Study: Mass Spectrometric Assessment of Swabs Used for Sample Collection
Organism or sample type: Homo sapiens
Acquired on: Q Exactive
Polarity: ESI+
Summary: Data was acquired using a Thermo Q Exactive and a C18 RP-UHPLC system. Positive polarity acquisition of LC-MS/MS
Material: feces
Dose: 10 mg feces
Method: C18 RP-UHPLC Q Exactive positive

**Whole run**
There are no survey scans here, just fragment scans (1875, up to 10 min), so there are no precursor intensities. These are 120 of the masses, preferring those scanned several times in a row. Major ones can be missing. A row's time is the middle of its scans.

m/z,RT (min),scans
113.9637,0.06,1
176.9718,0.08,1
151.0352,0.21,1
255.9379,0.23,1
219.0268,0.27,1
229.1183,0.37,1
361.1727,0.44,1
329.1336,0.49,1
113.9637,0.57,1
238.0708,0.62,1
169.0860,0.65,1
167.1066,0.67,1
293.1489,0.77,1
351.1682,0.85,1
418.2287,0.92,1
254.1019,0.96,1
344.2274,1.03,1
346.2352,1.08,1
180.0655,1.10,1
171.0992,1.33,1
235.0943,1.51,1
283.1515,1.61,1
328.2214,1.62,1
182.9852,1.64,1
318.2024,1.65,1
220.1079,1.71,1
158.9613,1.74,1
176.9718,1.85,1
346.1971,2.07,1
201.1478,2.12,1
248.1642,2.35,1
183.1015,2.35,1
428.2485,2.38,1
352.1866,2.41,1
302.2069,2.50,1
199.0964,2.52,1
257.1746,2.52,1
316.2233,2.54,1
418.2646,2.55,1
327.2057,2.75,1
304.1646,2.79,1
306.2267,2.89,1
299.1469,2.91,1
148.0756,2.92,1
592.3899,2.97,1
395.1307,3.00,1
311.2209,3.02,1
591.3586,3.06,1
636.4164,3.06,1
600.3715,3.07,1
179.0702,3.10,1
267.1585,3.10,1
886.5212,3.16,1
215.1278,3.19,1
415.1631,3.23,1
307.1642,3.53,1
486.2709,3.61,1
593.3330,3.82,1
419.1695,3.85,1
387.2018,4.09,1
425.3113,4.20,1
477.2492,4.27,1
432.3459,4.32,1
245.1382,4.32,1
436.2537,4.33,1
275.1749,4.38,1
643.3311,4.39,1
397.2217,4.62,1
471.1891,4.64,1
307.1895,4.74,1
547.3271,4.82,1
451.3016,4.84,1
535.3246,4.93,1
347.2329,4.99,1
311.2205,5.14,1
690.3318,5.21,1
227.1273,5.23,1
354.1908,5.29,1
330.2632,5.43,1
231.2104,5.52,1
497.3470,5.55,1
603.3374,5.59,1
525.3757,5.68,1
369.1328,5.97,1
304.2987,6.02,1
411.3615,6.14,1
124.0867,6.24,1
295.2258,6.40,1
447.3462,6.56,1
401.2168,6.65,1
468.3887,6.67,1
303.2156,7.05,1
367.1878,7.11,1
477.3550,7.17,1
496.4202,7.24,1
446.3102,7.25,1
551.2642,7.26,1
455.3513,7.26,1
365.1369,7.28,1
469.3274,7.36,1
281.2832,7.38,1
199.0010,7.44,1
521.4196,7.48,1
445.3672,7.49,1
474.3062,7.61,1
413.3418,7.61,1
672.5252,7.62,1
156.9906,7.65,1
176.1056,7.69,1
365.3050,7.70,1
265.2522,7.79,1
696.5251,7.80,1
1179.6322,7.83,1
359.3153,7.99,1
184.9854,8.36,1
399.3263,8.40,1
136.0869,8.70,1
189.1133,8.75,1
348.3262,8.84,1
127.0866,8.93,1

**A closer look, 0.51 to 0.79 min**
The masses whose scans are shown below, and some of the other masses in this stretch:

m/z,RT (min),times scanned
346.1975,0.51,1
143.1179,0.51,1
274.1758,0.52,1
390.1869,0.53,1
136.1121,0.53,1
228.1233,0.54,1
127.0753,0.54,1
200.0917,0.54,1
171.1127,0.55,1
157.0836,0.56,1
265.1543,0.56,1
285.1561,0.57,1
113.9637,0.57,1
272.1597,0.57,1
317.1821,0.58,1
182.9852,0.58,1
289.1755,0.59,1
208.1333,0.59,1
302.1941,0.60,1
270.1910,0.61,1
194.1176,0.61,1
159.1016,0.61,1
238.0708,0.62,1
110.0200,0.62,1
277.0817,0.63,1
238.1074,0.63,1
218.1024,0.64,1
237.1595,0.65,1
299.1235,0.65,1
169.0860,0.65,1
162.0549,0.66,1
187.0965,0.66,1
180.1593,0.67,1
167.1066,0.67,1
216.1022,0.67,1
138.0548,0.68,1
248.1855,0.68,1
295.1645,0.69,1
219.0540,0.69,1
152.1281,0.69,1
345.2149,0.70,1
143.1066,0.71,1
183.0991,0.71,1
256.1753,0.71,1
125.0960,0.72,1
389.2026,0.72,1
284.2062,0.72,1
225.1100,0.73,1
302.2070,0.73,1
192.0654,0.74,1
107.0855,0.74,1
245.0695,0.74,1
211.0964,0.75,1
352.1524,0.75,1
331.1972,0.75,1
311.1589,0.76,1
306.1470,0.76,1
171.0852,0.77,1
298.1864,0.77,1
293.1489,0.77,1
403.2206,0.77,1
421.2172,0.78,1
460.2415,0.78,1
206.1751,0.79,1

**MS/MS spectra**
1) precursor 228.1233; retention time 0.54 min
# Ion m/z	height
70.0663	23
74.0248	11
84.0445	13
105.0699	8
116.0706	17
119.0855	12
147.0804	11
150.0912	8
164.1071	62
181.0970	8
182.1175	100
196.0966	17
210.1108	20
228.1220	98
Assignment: Ion C11H18NO4+, likely [M+H]+ of C11H17NO4; structure open.
Fragment ions: 84.0445 C4H6NO+; 105.0699 C8H9+; 116.0706 C5H10NO2+; 119.0855 C9H11+; 147.0804 C10H11O+; 150.0912 C9H12NO+; 164.1071 C10H14NO+; 182.1175 C10H16NO2+; 196.0966 C10H14NO3+; 228.1220 C11H18NO4+ (precursor)

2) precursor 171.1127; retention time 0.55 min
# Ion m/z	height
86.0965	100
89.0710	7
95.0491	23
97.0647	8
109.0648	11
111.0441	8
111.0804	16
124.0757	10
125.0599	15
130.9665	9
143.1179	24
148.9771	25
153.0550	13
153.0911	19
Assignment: Ion C8H15N2O2+, likely [M+H]+ of C8H14N2O2; structure open.
Fragment ions: 86.0965 C5H12N+; 89.0710 C3H9N2O+; 95.0491 C6H7O+; 97.0647 C6H9O+; 109.0648 C7H9O+; 111.0441 C6H7O2+; 111.0804 C7H11O+; 124.0757 C7H10NO+; 125.0599 C7H9O2+; 143.1179 C7H15N2O+

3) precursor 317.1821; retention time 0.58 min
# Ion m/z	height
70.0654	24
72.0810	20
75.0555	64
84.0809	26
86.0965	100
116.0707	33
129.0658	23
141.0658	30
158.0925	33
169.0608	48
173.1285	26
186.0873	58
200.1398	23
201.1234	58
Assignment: Ion C13H25N4O5+, likely [M+H]+ of C13H24N4O5; structure open.
Fragment ions: 70.0654 C4H8N+; 72.0810 C4H10N+; 75.0555 C2H7N2O+; 84.0809 C5H10N+; 86.0965 C5H12N+; 116.0707 C5H10NO2+; 129.0658 C5H9N2O2+; 141.0658 C6H9N2O2+; 158.0925 C6H12N3O2+; 169.0608 C7H9N2O3+; 173.1285 C8H17N2O2+; 186.0873 C7H12N3O3+; 200.1398 C9H18N3O2+; 201.1234 C9H17N2O3+

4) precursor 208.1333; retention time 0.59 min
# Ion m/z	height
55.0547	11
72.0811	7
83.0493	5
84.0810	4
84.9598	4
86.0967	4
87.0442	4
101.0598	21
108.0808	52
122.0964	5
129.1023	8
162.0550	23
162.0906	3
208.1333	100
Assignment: Ion formula C12H18NO2+; adduct and structure open.
Fragment ions: 55.0547 C4H7+; 72.0811 C4H10N+; 83.0493 C5H7O+; 84.0810 C5H10N+; 86.0967 C5H12N+; 87.0442 C4H7O2+; 101.0598 C5H9O2+; 108.0808 C7H10N+; 122.0964 C8H12N+; 162.0906 C10H12NO+; 208.1333 C12H18NO2+ (precursor)

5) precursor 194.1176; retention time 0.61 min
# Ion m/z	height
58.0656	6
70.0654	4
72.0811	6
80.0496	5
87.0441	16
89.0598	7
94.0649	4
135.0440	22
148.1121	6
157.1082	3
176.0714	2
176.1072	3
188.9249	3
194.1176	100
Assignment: Ion formula C11H16NO2+; adduct and structure open.
Possible structures for C11H15NO2 [M+H]+ (probability): 3,4-Methylenedioxy-N-methylamphetamine (MDMA), CNC(C)Cc1ccc2c(c1)OCO2 (0.14); something else (0.86)
Fragment ions: 58.0656 C3H8N+; 70.0654 C4H8N+; 72.0811 C4H10N+; 80.0496 C5H6N+; 87.0441 C4H7O2+; 94.0649 C6H8N+; 135.0440 C8H7O2+; 148.1121 C10H14N+; 176.1072 C11H14NO+; 194.1176 C11H16NO2+ (precursor)

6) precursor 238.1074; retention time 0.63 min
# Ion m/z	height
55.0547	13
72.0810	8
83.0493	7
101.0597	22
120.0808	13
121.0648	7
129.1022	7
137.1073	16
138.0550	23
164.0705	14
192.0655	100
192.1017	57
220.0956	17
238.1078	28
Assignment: Ion C12H16NO4+, likely [M+H]+ of C12H15NO4; structure open.
Fragment ions: 55.0547 C4H7+; 72.0810 C4H10N+; 83.0493 C5H7O+; 101.0597 C5H9O2+; 120.0808 C8H10N+; 121.0648 C8H9O+; 138.0550 C7H8NO2+; 164.0705 C9H10NO2+; 192.0655 C10H10NO3+; 192.1017 C11H14NO2+; 220.0956 C12H14NO3+; 238.1078 C12H16NO4+ (precursor)

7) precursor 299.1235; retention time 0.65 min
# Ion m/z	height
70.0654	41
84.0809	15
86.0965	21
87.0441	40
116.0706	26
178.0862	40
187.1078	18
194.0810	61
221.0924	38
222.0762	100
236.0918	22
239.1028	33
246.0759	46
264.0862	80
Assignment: Tentative composition C13H19N2O6+.
Possible structures for C13H15NO6 [M+NH4]+ (probability): O=C(O)CCc1cc(O)c2n(c1=O)C(C(=O)O)CCC2 (0.16); something else (0.84)
Fragment ions: 70.0654 C4H8N+; 84.0809 C5H10N+; 86.0965 C5H12N+; 87.0441 C4H7O2+; 116.0706 C5H10NO2+; 178.0862 C10H12NO2+; 187.1078 C8H15N2O3+; 194.0810 C10H12NO3+; 221.0924 C11H13N2O3+; 222.0762 C11H12NO4+; 236.0918 C12H14NO4+; 239.1028 C11H15N2O4+; 246.0759 C13H12NO4+; 264.0862 C13H14NO5+

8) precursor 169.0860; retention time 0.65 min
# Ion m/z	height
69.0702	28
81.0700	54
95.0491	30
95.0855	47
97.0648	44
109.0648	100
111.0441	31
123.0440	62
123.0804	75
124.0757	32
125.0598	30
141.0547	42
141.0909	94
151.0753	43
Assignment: Ion formula C9H13O3+; adduct and structure open.
Fragment ions: 69.0702 C5H9+; 81.0700 C6H9+; 95.0491 C6H7O+; 95.0855 C7H11+; 97.0648 C6H9O+; 109.0648 C7H9O+; 111.0441 C6H7O2+; 123.0440 C7H7O2+; 123.0804 C8H11O+; 125.0598 C7H9O2+; 141.0547 C7H9O3+; 141.0909 C8H13O2+; 151.0753 C9H11O2+

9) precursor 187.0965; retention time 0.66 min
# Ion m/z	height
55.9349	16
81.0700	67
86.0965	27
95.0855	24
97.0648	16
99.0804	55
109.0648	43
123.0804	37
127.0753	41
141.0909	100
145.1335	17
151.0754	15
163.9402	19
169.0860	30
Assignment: Best formula C9H14O4 as [M+H]+; not identified further.
Fragment ions: 81.0700 C6H9+; 95.0855 C7H11+; 97.0648 C6H9O+; 99.0804 C6H11O+; 109.0648 C7H9O+; 123.0804 C8H11O+; 127.0753 C7H11O2+; 141.0909 C8H13O2+; 151.0754 C9H11O2+; 169.0860 C9H13O3+

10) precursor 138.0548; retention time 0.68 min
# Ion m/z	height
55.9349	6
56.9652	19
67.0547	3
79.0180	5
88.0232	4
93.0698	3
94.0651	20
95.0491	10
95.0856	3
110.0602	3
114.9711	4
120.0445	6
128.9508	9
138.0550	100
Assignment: Ion formula C7H8NO2+; adduct and structure open.

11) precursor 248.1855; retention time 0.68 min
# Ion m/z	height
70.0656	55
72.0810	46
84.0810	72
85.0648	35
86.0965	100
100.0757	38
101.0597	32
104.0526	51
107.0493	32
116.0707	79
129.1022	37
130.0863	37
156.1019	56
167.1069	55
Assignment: Ion C12H26NO4+, likely [M+H]+ of C12H25NO4; structure open.
Fragment ions: 70.0656 C4H8N+; 72.0810 C4H10N+; 84.0810 C5H10N+; 85.0648 C5H9O+; 86.0965 C5H12N+; 100.0757 C5H10NO+; 101.0597 C5H9O2+; 107.0493 C7H7O+; 116.0707 C5H10NO2+; 130.0863 C6H12NO2+; 167.1069 C10H15O2+

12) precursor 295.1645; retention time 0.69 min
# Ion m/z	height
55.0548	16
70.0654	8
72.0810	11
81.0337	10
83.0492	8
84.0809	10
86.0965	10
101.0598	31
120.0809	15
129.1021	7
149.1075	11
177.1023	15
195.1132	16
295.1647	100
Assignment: Tentative composition C15H23N2O4+.
Fragment ions: 55.0548 C4H7+; 70.0654 C4H8N+; 72.0810 C4H10N+; 81.0337 C5H5O+; 83.0492 C5H7O+; 84.0809 C5H10N+; 86.0965 C5H12N+; 101.0598 C5H9O2+; 120.0809 C8H10N+; 129.1021 C6H13N2O+; 149.1075 C9H13N2+; 177.1023 C10H13N2O+; 195.1132 C10H15N2O2+; 295.1647 C15H23N2O4+ (precursor)

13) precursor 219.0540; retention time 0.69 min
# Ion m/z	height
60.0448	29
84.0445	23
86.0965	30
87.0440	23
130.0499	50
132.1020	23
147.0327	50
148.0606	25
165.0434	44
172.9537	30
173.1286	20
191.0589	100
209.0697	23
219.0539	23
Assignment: Probably not a sample metabolite as such: calcium adduct ion, CaC7H15O5+. This scan alone may not settle the call.

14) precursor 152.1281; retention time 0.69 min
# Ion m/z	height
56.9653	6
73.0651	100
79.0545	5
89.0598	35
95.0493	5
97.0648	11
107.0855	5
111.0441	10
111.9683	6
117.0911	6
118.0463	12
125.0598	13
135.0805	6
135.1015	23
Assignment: Tentatively 2-(2-Ethoxyethoxy)ethanol, CCOCCOCCO (C6H14O3, [M+NH4]+).
Possible structures for C6H14O3 [M+NH4]+ (probability): 2-(2-Ethoxyethoxy)ethanol, CCOCCOCCO (0.64); something else (0.36)
Fragment ions: 73.0651 C4H9O+; 89.0598 C4H9O2+; 117.0911 C6H13O2+; 135.1015 C6H15O3+

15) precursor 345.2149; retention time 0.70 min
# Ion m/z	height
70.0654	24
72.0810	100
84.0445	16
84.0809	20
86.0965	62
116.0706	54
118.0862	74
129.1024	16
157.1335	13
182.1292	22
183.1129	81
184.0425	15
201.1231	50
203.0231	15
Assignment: [M+H]+ of C15H28N4O5; a weak lead is Gln-Val-Val, CC(C)C(NC(=O)C(NC(=O)C(N)CCC(N)=O)C(C)C)C(=O)O or something close to it.
Possible structures for C15H28N4O5 [M+H]+ (probability): Gln-Val-Val, CC(C)C(NC(=O)C(NC(=O)C(N)CCC(N)=O)C(C)C)C(=O)O (0.39); something else (0.61)
Fragment ions: 70.0654 C4H8N+; 72.0810 C4H10N+; 84.0445 C4H6NO+; 84.0809 C5H10N+; 86.0965 C5H12N+; 116.0706 C5H10NO2+; 118.0862 C5H12NO2+; 129.1024 C6H13N2O+; 157.1335 C8H17N2O+; 182.1292 C9H16N3O+; 183.1129 C9H15N2O2+; 201.1231 C9H17N2O3+

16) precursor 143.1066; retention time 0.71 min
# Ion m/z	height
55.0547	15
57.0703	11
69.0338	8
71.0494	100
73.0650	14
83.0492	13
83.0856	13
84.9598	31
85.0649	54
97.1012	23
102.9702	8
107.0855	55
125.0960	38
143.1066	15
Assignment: Ion C8H15O2+, likely [M+H]+ of C8H14O2; structure open.
Fragment ions: 55.0547 C4H7+; 57.0703 C4H9+; 69.0338 C4H5O+; 71.0494 C4H7O+; 73.0650 C4H9O+; 83.0492 C5H7O+; 83.0856 C6H11+; 85.0649 C5H9O+; 97.1012 C7H13+; 107.0855 C8H11+; 125.0960 C8H13O+; 143.1066 C8H15O2+ (precursor)

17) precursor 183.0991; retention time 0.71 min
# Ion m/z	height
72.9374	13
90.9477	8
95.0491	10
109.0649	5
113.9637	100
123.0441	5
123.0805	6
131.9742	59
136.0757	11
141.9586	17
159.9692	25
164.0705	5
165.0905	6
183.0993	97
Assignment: Likely inorganic or metal-containing ion. This scan alone may not settle the call.

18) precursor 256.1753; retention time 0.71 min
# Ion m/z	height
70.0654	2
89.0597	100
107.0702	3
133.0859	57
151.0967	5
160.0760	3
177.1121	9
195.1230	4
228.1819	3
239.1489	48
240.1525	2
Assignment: [M+NH4]+ of C10H22O6; probably pentaethylene glycol, OCCOCCOCCOCCOCCO or a near isomer. Class: Organooxygen compounds.
Possible structures for C10H22O6 [M+NH4]+ (probability): pentaethylene glycol, OCCOCCOCCOCCOCCO (0.46); something else (0.54)
Fragment ions: 89.0597 C4H9O2+; 133.0859 C6H13O3+; 151.0967 C6H15O4+; 177.1121 C8H17O4+; 239.1489 C10H23O6+

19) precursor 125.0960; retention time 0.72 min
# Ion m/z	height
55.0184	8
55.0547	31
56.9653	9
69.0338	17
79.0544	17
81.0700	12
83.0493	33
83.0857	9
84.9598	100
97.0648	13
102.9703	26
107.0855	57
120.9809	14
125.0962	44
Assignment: Comes out with scan 16, and the two masses fit one molecule, C8H14O2, as [M+H]+ there and [M+H-H2O]+ here. So this ion is probably C8H13O+.
Fragment ions: 55.0184 C3H3O+; 55.0547 C4H7+; 69.0338 C4H5O+; 79.0544 C6H7+; 81.0700 C6H9+; 83.0493 C5H7O+; 83.0857 C6H11+; 97.0648 C6H9O+; 107.0855 C8H11+; 125.0962 C8H13O+ (precursor)

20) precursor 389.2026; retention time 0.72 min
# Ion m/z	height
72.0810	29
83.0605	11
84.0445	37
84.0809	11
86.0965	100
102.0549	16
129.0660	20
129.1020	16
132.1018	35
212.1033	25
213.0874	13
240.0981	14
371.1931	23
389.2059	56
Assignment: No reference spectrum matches. Ranked ion formulas (unconfirmed): C16H29N4O7+, score 0.61. The first would be C16H28N4O7 as [M+H]+. If C16H29N4O7+: fragment formulas: 371.1931 C16H27N4O6+, 240.0981 C10H14N3O4+, 213.0874 C9H13N2O4+, 212.1033 C9H14N3O3+, 132.1018 C6H14NO2+, 129.1020 C6H13N2O+, 129.0660 C5H9N2O2+, 102.0549 C4H8NO2+, 86.0965 C5H12N+, 84.0809 C5H10N+, 84.0445 C4H6NO+, 83.0605 C4H7N2+, 72.0810 C4H10N+. Neutral losses: H2O to 371.1931.

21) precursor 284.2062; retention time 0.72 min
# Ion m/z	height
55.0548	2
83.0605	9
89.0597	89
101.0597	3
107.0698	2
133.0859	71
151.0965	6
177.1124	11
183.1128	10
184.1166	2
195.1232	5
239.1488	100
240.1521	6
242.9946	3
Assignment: Tentatively 3,6,9,12,15-Pentaoxaheptadecan-1-ol, CCOCCOCCOCCOCCOCCO (C12H26O6, [M+NH4]+). Class: Organooxygen compounds.
Possible structures for C12H26O6 [M+NH4]+ (probability): 3,6,9,12,15-Pentaoxaheptadecan-1-ol, CCOCCOCCOCCOCCOCCO (0.54); something else (0.46)
Fragment ions: 89.0597 C4H9O2+; 133.0859 C6H13O3+; 151.0965 C6H15O4+; 195.1232 C8H19O5+; 239.1488 C10H23O6+

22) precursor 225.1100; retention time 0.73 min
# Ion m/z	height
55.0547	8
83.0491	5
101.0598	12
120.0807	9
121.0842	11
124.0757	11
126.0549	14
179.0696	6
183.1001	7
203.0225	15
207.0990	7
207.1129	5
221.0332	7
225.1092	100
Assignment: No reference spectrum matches. No formula scored well. Neutral losses: H2O to 207.0990, C2H2O to 183.1001, C2H6O to 179.0696. Low-mass fragments fit 120.0807 C8H10N+, 55.0547 C4H7+.

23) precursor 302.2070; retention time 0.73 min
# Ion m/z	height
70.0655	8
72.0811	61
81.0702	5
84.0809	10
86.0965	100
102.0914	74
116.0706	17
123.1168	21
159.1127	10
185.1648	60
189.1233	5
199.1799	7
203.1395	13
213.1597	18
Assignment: Ion C14H28N3O4+, likely [M+H]+ of C14H27N3O4; structure open.
Fragment ions: 70.0655 C4H8N+; 72.0811 C4H10N+; 81.0702 C6H9+; 84.0809 C5H10N+; 86.0965 C5H12N+; 102.0914 C5H12NO+; 116.0706 C5H10NO2+; 123.1168 C9H15+; 159.1127 C7H15N2O2+; 185.1648 C10H21N2O+; 189.1233 C8H17N2O3+; 199.1799 C11H23N2O+; 203.1395 C9H19N2O3+; 213.1597 C11H21N2O2+

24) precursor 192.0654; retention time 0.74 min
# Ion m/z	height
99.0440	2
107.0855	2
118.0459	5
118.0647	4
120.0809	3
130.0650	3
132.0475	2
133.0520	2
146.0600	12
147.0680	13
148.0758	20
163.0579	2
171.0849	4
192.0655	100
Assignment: Ion C10H10NO3+, likely [M+H]+ of C10H9NO3; structure open.
Fragment ions: 99.0440 C5H7O2+; 118.0647 C8H8N+; 120.0809 C8H10N+; 130.0650 C9H8N+; 133.0520 C8H7NO+•; 146.0600 C9H8NO+; 147.0680 C9H9NO+•; 148.0758 C9H10NO+; 192.0655 C10H10NO3+ (precursor)

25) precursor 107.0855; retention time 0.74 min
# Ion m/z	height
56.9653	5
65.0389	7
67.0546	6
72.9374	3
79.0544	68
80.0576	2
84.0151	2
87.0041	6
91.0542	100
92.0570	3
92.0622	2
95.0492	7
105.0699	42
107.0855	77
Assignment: Ion formula C8H11+; adduct and structure open.
Possible structures for C8H12O [M+H-H2O]+ (probability): 2,5-dimethylcyclohexa-2,4-dien-1-ol, CC1=CC=C(C)C(O)C1 (0.07); 1,5-dimethylcyclohexa-2,4-dien-1-ol, CC1=CC=CC(C)(O)C1 (0.06); 1,4-dimethylcyclohexa-2,4-dien-1-ol, CC1=CCC(C)(O)C=C1 (0.05); something else (0.82)
Fragment ions: 65.0389 C5H5+; 67.0546 C5H7+; 79.0544 C6H7+; 91.0542 C7H7+; 107.0855 C8H11+ (precursor)

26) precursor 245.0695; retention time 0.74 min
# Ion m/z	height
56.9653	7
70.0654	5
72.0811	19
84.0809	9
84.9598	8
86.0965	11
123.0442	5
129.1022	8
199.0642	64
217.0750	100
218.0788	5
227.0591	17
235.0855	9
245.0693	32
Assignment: Likely metal adduct ion.

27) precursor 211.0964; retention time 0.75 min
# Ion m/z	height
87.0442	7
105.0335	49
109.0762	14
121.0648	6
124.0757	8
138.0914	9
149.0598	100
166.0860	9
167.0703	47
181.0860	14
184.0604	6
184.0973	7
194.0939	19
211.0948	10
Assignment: Ion C11H15O4+, likely [M+H]+ of C11H14O4; structure open.
Fragment ions: 87.0442 C4H7O2+; 105.0335 C7H5O+; 121.0648 C8H9O+; 149.0598 C9H9O2+; 167.0703 C9H11O3+; 181.0860 C10H13O3+; 194.0939 C11H14O3+•; 211.0948 C11H15O4+ (precursor)

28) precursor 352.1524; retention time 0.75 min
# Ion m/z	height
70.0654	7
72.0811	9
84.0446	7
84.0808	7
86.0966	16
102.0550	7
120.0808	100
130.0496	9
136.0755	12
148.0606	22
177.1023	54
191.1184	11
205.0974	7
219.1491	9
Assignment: [M+H]+ of C16H21N3O6; a weak lead is Gly-Phe-Glu, NCC(=O)NC(Cc1ccccc1)C(=O)NC(CCC(=O)O)C(=O)O or something close to it. Class: Carboxylic acids and derivatives.
Fragment ions: 70.0654 C4H8N+; 72.0811 C4H10N+; 84.0446 C4H6NO+; 84.0808 C5H10N+; 86.0966 C5H12N+; 102.0550 C4H8NO2+; 120.0808 C8H10N+; 130.0496 C5H8NO3+; 136.0755 C8H10NO+; 148.0606 C5H10NO4+; 177.1023 C10H13N2O+; 191.1184 C11H15N2O+; 205.0974 C11H13N2O2+; 219.1491 C13H19N2O+

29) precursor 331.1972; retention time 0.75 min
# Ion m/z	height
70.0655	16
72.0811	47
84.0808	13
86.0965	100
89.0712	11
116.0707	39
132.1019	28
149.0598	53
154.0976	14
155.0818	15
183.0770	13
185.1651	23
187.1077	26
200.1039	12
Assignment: Ion C14H27N4O5+, likely [M+H]+ of C14H26N4O5; structure open.
Possible structures for C14H26N4O5 [M+H]+ (probability): Gln-Ala-Ile, CCC(C)C(NC(=O)C(C)NC(=O)C(N)CCC(N)=O)C(=O)O (0.06); Gln-Ala-Leu, CC(C)CC(NC(=O)C(C)NC(=O)C(N)CCC(N)=O)C(=O)O (0.05); something else (0.89)
Fragment ions: 70.0655 C4H8N+; 72.0811 C4H10N+; 84.0808 C5H10N+; 86.0965 C5H12N+; 89.0712 C3H9N2O+; 116.0707 C5H10NO2+; 132.1019 C6H14NO2+; 149.0598 C9H9O2+; 154.0976 C7H12N3O+; 155.0818 C7H11N2O2+; 183.0770 C8H11N2O3+; 185.1651 C10H21N2O+; 187.1077 C8H15N2O3+; 200.1039 C8H14N3O3+

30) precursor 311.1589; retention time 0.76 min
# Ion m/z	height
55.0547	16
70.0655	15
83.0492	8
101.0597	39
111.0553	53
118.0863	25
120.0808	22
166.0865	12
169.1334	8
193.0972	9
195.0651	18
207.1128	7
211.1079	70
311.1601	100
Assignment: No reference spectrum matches. Ranked ion formulas (unconfirmed): C15H23N2O5+, score 0.35. Low-mass fragments fit 120.0808 C8H10N+, 118.0863 C5H12NO2+, 111.0553 C5H7N2O+, 83.0492 C5H7O+, 70.0655 C4H8N+, 55.0547 C4H7+.

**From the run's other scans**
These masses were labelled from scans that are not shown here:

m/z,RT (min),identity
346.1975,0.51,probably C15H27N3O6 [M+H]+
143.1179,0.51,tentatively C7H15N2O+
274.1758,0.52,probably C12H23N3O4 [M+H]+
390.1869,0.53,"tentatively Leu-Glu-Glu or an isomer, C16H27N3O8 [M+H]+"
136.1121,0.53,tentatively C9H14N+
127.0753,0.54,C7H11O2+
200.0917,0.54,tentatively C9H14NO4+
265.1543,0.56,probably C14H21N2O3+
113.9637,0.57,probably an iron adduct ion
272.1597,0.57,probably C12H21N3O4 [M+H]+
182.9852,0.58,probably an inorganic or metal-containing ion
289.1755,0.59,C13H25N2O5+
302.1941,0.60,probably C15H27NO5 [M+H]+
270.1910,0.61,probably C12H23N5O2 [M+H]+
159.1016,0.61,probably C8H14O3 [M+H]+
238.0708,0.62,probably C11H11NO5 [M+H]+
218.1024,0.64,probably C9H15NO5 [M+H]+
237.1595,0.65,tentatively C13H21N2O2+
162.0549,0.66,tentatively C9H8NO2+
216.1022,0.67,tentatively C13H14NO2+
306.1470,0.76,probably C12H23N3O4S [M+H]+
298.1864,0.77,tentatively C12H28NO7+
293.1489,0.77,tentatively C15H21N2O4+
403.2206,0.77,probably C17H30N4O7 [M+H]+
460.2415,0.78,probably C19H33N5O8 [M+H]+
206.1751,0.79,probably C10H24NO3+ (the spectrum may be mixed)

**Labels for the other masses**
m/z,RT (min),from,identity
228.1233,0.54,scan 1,probably C11H17NO4 [M+H]+
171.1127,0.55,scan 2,probably C8H14N2O2 [M+H]+
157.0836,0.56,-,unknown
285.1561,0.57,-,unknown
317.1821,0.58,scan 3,probably C13H24N4O5 [M+H]+
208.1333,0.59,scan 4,C12H18NO2+
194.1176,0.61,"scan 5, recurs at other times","C11H16NO2+ (perhaps background, or a peak's tail)"
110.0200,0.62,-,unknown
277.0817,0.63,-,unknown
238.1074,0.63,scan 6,probably C12H15NO4 [M+H]+
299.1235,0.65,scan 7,tentatively C13H19N2O6+
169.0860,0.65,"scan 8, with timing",probably [M+H-H2O]+ of the molecule that gives 187.0965 (C9H14O4)
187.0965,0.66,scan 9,probably C9H14O4 [M+H]+
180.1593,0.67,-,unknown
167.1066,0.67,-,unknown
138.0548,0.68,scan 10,probably C7H8NO2+
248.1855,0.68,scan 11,probably C12H25NO4 [M+H]+
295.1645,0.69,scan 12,tentatively C15H23N2O4+
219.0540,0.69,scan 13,probably a calcium adduct ion
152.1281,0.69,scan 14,"tentatively 2-(2-Ethoxyethoxy)ethanol, C6H14O3 [M+NH4]+, usually a lab contaminant"
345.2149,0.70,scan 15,"tentatively Gln-Val-Val or an isomer, C15H28N4O5 [M+H]+"
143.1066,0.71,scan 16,probably C8H14O2 [M+H]+
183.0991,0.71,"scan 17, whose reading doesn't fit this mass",unknown
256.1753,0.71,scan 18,"likely pentaethylene glycol or an isomer, C10H22O6 [M+NH4]+, usually a lab contaminant"
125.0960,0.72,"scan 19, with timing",probably [M+H-H2O]+ of the molecule that gives 143.1066 (C8H14O2)
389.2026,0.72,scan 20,unknown
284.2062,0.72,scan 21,"tentatively 3,6,9,12,15-Pentaoxaheptadecan-1-ol, C12H26O6 [M+NH4]+, usually a lab contaminant"
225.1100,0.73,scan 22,unknown
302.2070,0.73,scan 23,probably C14H27N3O4 [M+H]+
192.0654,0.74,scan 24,probably C10H9NO3 [M+H]+
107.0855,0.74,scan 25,C8H11+
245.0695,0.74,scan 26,probably a metal adduct ion
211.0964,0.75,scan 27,probably C11H14O4 [M+H]+
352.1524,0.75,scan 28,"tentatively Gly-Phe-Glu or an isomer, C16H21N3O6 [M+H]+"
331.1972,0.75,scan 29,probably C14H26N4O5 [M+H]+
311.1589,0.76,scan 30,unknown
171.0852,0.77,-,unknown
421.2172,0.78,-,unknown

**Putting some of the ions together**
- At 0.66 min, 2 masses probably come from one molecule, C9H14O4: 187.0965 [M+H]+ and 169.0860 [M+H-H2O]+.
- At 0.71 min, 2 masses probably come from one molecule, C8H14O2: 143.1066 [M+H]+ and 125.0960 [M+H-H2O]+.